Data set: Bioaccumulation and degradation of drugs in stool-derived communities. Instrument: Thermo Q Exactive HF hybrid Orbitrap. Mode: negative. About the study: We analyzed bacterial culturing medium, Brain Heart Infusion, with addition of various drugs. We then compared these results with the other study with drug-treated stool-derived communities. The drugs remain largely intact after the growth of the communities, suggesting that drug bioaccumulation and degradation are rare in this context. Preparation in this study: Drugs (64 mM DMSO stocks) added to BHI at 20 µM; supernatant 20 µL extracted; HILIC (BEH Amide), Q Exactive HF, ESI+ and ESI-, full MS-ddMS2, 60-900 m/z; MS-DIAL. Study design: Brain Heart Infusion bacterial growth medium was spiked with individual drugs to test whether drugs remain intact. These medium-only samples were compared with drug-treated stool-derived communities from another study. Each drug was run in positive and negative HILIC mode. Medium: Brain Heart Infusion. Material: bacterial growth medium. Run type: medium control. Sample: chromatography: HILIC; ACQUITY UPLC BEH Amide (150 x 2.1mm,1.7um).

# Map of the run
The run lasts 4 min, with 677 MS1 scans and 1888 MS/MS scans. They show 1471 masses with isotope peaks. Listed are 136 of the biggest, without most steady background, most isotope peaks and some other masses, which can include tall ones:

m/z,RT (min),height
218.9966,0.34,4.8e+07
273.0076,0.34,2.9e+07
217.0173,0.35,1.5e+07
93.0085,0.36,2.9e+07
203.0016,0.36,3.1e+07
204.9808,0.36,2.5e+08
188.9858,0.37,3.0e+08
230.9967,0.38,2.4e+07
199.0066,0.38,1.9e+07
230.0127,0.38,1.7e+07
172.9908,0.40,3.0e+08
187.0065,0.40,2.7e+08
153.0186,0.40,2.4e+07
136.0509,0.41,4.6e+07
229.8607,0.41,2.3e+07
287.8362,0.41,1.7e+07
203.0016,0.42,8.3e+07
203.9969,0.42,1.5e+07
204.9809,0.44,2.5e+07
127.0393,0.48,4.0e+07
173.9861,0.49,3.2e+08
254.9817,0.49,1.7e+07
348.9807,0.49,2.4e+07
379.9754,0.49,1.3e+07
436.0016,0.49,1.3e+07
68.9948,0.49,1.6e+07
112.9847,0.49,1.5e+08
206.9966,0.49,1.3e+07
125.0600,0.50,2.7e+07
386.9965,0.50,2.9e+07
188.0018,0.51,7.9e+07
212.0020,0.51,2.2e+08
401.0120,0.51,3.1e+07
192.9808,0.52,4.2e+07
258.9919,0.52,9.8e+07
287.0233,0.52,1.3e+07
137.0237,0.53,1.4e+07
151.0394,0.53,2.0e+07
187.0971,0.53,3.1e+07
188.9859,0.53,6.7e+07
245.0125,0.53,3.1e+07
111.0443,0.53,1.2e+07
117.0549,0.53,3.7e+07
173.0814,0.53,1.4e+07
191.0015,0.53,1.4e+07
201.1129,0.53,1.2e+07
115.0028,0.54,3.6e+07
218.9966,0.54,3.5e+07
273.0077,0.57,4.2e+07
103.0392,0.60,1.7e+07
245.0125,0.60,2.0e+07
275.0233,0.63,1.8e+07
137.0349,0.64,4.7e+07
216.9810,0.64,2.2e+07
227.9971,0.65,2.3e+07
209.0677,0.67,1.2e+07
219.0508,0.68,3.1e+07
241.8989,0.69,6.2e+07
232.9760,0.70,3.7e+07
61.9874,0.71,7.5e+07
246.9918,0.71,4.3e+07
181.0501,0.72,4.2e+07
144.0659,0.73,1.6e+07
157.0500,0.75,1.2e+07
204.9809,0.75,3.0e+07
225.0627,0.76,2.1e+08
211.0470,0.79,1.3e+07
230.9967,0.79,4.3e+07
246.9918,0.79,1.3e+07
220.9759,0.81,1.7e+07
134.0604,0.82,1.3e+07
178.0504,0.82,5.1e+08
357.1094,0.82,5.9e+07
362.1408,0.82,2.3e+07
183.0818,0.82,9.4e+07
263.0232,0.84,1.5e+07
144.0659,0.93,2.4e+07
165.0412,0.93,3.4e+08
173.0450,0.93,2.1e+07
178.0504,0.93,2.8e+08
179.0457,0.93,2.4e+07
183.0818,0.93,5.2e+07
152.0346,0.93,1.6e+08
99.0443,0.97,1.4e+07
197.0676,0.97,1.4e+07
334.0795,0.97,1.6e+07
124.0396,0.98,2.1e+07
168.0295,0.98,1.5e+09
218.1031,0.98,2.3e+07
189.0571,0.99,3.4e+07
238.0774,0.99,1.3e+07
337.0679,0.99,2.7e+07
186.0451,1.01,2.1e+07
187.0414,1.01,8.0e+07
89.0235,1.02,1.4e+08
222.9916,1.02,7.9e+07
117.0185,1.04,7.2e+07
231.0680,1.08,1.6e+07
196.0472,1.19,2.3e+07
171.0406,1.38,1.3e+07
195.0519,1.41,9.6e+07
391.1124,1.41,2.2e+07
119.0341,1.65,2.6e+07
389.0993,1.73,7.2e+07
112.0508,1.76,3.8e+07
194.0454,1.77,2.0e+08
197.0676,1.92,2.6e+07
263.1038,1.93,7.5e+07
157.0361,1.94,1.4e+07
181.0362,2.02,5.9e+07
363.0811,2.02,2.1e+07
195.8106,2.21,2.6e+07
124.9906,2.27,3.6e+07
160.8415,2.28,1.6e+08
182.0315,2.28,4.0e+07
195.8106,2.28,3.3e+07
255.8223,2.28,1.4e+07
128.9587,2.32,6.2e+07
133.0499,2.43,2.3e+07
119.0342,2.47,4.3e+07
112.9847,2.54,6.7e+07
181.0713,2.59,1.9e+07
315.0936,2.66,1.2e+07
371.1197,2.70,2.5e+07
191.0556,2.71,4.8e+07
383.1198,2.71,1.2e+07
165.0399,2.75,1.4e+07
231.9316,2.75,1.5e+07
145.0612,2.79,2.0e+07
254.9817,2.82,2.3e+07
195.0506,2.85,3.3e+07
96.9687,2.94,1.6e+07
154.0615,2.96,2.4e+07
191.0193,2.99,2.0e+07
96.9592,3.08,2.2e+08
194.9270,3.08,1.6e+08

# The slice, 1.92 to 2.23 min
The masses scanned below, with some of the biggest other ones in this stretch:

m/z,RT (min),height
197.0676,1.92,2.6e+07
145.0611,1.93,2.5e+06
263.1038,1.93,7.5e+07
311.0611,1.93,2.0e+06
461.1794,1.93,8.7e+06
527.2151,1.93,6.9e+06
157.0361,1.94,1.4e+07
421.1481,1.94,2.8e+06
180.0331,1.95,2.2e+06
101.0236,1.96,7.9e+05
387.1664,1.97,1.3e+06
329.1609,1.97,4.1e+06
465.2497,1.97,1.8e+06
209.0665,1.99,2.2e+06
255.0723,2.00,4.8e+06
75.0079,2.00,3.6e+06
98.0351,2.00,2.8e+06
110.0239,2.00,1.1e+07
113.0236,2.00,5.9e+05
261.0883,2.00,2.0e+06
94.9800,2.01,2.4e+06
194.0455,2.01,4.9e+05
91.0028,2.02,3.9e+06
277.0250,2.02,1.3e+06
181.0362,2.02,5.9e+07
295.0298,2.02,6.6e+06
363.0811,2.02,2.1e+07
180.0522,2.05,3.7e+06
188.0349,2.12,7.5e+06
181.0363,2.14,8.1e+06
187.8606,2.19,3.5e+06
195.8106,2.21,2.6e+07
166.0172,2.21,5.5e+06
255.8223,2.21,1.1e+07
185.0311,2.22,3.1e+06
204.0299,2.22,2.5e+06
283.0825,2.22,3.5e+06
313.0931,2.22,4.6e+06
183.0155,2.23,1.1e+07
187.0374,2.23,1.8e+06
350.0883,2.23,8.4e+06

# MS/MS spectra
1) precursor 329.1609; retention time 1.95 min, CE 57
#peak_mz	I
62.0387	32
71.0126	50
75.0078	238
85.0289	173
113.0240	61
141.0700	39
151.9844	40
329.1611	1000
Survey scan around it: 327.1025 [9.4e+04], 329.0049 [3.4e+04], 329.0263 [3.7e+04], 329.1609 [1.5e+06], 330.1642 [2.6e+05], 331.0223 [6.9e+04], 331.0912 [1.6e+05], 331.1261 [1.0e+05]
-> C16H25O7-; most likely C16H26O7 as [M-H]-. No structure assigned. (p = 0.94).
Chance of each structure for C16H26O7 [M-H]-: CC1(C)C2CCC1(C)C(OC1OC(C(=O)O)C(O)C(O)C1O)C2 (17%) | other (83%)
Peak formulas, by exact mass: m/z 71.0126 C3H3O2- | m/z 75.0078 C2H3O3- | m/z 85.0289 C4H5O2- | m/z 113.0240 C5H5O3- | m/z 141.0700 C11H9- | m/z 329.1611 precursor

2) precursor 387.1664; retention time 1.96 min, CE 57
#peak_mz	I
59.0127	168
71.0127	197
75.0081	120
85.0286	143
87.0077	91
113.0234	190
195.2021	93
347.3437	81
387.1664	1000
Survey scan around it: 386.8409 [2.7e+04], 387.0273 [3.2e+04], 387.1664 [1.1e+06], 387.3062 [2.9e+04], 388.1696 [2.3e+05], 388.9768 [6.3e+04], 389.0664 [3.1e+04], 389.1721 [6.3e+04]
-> The ion is C18H27O9-. (p = 0.91).
Peak formulas, by exact mass: m/z 59.0127 C2H3O2- | m/z 71.0127 C3H3O2- | m/z 75.0081 C2H3O3- | m/z 85.0286 C4H5O2- | m/z 87.0077 C3H3O3- | m/z 113.0234 C5H5O3- | m/z 387.1664 precursor

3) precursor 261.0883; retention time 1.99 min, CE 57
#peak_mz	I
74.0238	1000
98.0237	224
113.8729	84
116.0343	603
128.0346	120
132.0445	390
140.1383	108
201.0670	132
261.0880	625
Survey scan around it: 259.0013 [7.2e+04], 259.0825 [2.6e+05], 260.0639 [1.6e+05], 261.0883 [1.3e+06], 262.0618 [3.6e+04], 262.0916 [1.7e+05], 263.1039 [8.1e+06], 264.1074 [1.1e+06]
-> The ion is C13H13N2O4-. (p = 1.00).
Peak formulas, by exact mass: m/z 74.0238 C2H4NO2- loss of C11H9NO2 | m/z 98.0237 C4H4NO2- loss of C9H9NO2 | m/z 116.0343 C4H6NO3- loss of C9H7NO | m/z 128.0346 C5H6NO3- loss of C8H7NO | m/z 132.0445 C8H6NO- loss of C5H7NO3 | m/z 201.0670 C11H9N2O2- loss of C2H4O2 | m/z 261.0880 precursor

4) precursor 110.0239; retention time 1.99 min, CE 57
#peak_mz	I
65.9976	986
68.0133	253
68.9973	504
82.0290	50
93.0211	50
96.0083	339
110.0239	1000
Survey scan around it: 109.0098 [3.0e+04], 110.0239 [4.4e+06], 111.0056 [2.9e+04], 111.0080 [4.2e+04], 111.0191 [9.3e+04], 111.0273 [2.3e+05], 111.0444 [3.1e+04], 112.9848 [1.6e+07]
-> C5H4NO2-; most likely C5H5NO2 as [M-H]-. No structure assigned. (p = 0.99).
Chance of each structure for C5H5NO2 [M-H]-: N-Methylmaleimide, CN1C(=O)C=CC1=O (28%) | other (72%)
Peak formulas, by exact mass: m/z 65.9976 C3NO- loss of C2H4O | m/z 68.0133 C3H2NO- loss of C2H2O | m/z 68.9973 C3HO2- loss of C2H3N | m/z 82.0290 C4H4NO- loss of CO | m/z 96.0083 C4H2NO2- loss of CH2 | m/z 110.0239 precursor

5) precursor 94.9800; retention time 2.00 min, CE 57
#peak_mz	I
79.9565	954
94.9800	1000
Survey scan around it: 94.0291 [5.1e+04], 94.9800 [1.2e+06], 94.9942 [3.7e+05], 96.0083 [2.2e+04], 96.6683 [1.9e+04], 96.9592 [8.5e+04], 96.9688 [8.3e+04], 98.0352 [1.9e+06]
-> [M-H]- of CH4O3S, probably Methanesulfonic acid, CS(=O)(=O)O. This scan alone may not settle the call. (p = 0.76).
Chance of each structure for CH4O3S [M-H]-: Methanesulfonic acid, CS(=O)(=O)O (76%) | other (24%)

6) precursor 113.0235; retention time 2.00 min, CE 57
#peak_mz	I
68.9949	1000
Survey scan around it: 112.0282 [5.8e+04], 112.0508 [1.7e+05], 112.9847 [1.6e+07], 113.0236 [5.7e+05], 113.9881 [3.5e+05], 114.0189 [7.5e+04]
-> Best ion formula, uncertain: C5H5O3-. May be an in-source fragment. Much of the strong signal is not assigned to this ion. The spectrum may be mixed.

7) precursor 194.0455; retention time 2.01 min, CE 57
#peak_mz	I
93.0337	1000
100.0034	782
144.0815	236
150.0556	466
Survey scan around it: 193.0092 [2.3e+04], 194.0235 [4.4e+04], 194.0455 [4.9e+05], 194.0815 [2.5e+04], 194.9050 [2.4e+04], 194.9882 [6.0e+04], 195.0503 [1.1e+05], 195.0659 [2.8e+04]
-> The ion is C9H8NO4-. (p = 1.00).
Peak formulas, by exact mass: m/z 93.0337 C6H5O- loss of C3H3NO3 | m/z 100.0034 C3H2NO3- loss of C6H6O | m/z 150.0556 C8H8NO2- loss of CO2

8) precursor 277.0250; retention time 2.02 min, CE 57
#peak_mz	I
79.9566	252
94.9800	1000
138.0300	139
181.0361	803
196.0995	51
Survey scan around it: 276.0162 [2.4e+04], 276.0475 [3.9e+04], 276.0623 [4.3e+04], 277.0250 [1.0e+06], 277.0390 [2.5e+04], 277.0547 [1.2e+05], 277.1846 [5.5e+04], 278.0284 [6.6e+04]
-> Tentative formulas, best first: C7H9N4O6S-, score 0.21. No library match.

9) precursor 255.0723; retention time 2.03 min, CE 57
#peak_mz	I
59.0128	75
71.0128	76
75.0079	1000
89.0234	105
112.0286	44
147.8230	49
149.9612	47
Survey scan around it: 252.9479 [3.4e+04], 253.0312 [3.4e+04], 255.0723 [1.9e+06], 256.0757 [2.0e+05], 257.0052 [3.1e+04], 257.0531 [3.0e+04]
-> Best ion formula, uncertain: C8H15O9-. (p = 0.81).
Chance of each structure for C8H16O9 [M-H]-: O=C(CO)OC(O)C(O)C(O)C(O)C(O)CO (19%) | 2,3,4,5,6,7,8-heptahydroxyoctanoic acid, O=C(O)C(O)C(O)C(O)C(O)C(O)C(O)CO (8%) | 2-[(2R,3S,4R,5R)-1,2,3,4,5,6-hexahydroxyhexoxy]acetic acid, O=C(O)COC(O)C(O)C(O)C(O)C(O)CO (7%) | other (66%)
Peak formulas, by exact mass: m/z 59.0128 C2H3O2- loss of C6H12O7 | m/z 71.0128 C3H3O2- loss of C5H12O7 | m/z 75.0079 C2H3O3- loss of C6H12O6 | m/z 89.0234 C3H5O3- loss of C5H10O6

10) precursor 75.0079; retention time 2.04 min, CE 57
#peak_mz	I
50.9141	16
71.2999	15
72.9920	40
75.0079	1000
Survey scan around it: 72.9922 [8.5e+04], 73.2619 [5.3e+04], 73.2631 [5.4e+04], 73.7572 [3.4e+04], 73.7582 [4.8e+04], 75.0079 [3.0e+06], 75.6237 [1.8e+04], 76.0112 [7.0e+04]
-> C2H3O3-; most likely C2H4O3 as [M-H]-. No structure assigned.

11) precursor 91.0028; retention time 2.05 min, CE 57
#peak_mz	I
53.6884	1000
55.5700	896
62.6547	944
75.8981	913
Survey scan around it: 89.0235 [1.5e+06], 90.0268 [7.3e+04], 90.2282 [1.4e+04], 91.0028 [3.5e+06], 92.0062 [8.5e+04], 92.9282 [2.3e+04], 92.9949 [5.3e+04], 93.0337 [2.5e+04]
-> Reads as inorganic or metal-containing ion. This scan alone may not settle the call. (p = 0.78)

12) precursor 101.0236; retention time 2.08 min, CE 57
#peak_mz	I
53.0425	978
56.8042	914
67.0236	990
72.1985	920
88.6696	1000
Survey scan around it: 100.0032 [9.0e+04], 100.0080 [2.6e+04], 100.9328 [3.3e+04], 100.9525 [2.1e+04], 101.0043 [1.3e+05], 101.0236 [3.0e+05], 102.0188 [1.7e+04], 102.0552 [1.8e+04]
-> Best ion formula, uncertain: C4H5O3-. This scan alone may not settle the call. Much of the strong signal is not assigned to this ion.

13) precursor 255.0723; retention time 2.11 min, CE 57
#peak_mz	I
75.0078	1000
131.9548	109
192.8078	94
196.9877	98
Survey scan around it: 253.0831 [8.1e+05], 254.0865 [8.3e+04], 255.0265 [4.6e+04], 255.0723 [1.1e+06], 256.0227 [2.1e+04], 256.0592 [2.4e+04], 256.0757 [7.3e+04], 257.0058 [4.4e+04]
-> The ion is C8H15O9-. This scan alone may not settle the call. (p = 0.90).
Chance of each structure: Gluconic acid, O=C(O)C(O)C(O)C(O)C(O)CO as [M+CH3COO]- (29%) | 2,3,4,5,6,7,8-heptahydroxyoctanoic acid, O=C(O)C(O)C(O)C(O)C(O)C(O)C(O)CO as [M-H]- (7%) | other (64%)
Peak formulas, by exact mass: m/z 75.0078 C2H3O3- loss of C6H12O6

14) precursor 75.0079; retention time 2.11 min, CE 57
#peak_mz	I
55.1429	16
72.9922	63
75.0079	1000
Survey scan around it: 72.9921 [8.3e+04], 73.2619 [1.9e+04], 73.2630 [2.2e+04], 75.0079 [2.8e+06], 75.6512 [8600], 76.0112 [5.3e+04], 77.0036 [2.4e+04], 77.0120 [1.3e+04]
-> The ion is C2H3O3-. This scan alone may not settle the call.

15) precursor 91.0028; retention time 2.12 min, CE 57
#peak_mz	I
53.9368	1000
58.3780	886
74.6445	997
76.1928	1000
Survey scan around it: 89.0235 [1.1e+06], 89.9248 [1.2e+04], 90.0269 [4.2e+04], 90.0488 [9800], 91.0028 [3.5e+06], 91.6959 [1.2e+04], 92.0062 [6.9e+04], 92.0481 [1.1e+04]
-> Reads as inorganic or metal-containing ion. This scan alone may not settle the call. (p = 0.78)

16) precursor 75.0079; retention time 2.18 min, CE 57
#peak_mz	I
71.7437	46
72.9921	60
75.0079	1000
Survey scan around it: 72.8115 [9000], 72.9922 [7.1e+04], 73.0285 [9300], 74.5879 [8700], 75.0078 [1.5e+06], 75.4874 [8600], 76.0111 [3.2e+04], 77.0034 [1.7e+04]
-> The ion is C2H3O3-. This scan alone may not settle the call.

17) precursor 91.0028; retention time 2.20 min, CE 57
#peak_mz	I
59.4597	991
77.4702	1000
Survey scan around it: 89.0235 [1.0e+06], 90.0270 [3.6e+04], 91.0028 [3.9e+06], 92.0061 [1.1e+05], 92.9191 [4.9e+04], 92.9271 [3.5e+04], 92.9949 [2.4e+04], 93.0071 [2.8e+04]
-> Reads as inorganic or metal-containing ion. This scan alone may not settle the call. (p = 0.78)

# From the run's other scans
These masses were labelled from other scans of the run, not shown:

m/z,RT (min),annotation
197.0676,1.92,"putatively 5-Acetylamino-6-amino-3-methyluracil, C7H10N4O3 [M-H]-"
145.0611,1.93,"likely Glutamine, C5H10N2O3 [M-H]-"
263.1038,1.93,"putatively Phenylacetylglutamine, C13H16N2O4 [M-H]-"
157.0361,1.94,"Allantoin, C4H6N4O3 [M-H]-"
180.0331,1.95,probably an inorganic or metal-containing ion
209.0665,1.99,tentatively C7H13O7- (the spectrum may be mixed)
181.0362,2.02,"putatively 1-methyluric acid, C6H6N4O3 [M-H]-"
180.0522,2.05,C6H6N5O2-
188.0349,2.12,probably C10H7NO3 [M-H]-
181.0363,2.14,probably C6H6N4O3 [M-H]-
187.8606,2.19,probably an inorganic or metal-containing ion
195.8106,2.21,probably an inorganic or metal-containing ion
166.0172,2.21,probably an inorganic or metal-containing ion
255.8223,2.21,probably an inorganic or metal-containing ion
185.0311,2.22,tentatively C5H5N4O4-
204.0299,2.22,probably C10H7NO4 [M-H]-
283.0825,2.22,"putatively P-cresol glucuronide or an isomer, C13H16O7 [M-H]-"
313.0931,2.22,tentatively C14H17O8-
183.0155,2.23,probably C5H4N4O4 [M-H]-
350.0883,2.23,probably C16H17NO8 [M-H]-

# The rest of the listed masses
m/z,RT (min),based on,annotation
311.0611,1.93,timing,probably [M+CF3COO]- of the molecule that gives 197.0676 (putatively 5-Acetylamino-6-amino-3-methyluracil)
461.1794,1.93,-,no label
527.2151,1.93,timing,probably [2M-H]- of the molecule that gives 263.1038 (putatively Phenylacetylglutamine)
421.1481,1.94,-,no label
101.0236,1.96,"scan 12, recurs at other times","tentatively C4H5O3- (the spectrum may be mixed) (perhaps background, or a peak's tail)"
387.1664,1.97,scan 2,C18H27O9-
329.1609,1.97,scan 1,probably C16H26O7 [M-H]-
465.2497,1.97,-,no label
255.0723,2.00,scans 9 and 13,tentatively C8H15O9-
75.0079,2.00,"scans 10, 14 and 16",probably C2H4O3 [M-H]-
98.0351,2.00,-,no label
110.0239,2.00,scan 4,probably C5H5NO2 [M-H]-
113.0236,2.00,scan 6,tentatively C5H5O3- (the spectrum may be mixed)
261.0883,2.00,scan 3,C13H13N2O4-
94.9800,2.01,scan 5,"likely Methanesulfonic acid, CH4O3S [M-H]-, usually a lab contaminant"
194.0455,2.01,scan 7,C9H8NO4-
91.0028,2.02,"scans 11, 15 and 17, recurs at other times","probably an inorganic or metal-containing ion (perhaps background, or a peak's tail)"
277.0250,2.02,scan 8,no label
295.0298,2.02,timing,probably [M+CF3COO]- of the molecule that gives 181.0362 (putatively 1-methyluric acid)
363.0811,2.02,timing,probably [2M-H]- of the molecule that gives 181.0362 (putatively 1-methyluric acid)
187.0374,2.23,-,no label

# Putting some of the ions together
- At 1.92 min, 2 masses probably come from one molecule, putatively 5-Acetylamino-6-amino-3-methyluracil (C7H10N4O3): 197.0676 [M-H]- and 311.0611 [M+CF3COO]-.
- At 1.93 min, 2 masses probably come from one molecule, putatively Phenylacetylglutamine (C13H16N2O4): 263.1038 [M-H]- and 527.2151 [2M-H]-.
- At 2.02 min, 3 masses probably come from one molecule, putatively 1-methyluric acid (C6H6N4O3): 181.0362 [M-H]-, 295.0298 [M+CF3COO]- and 363.0811 [2M-H]-.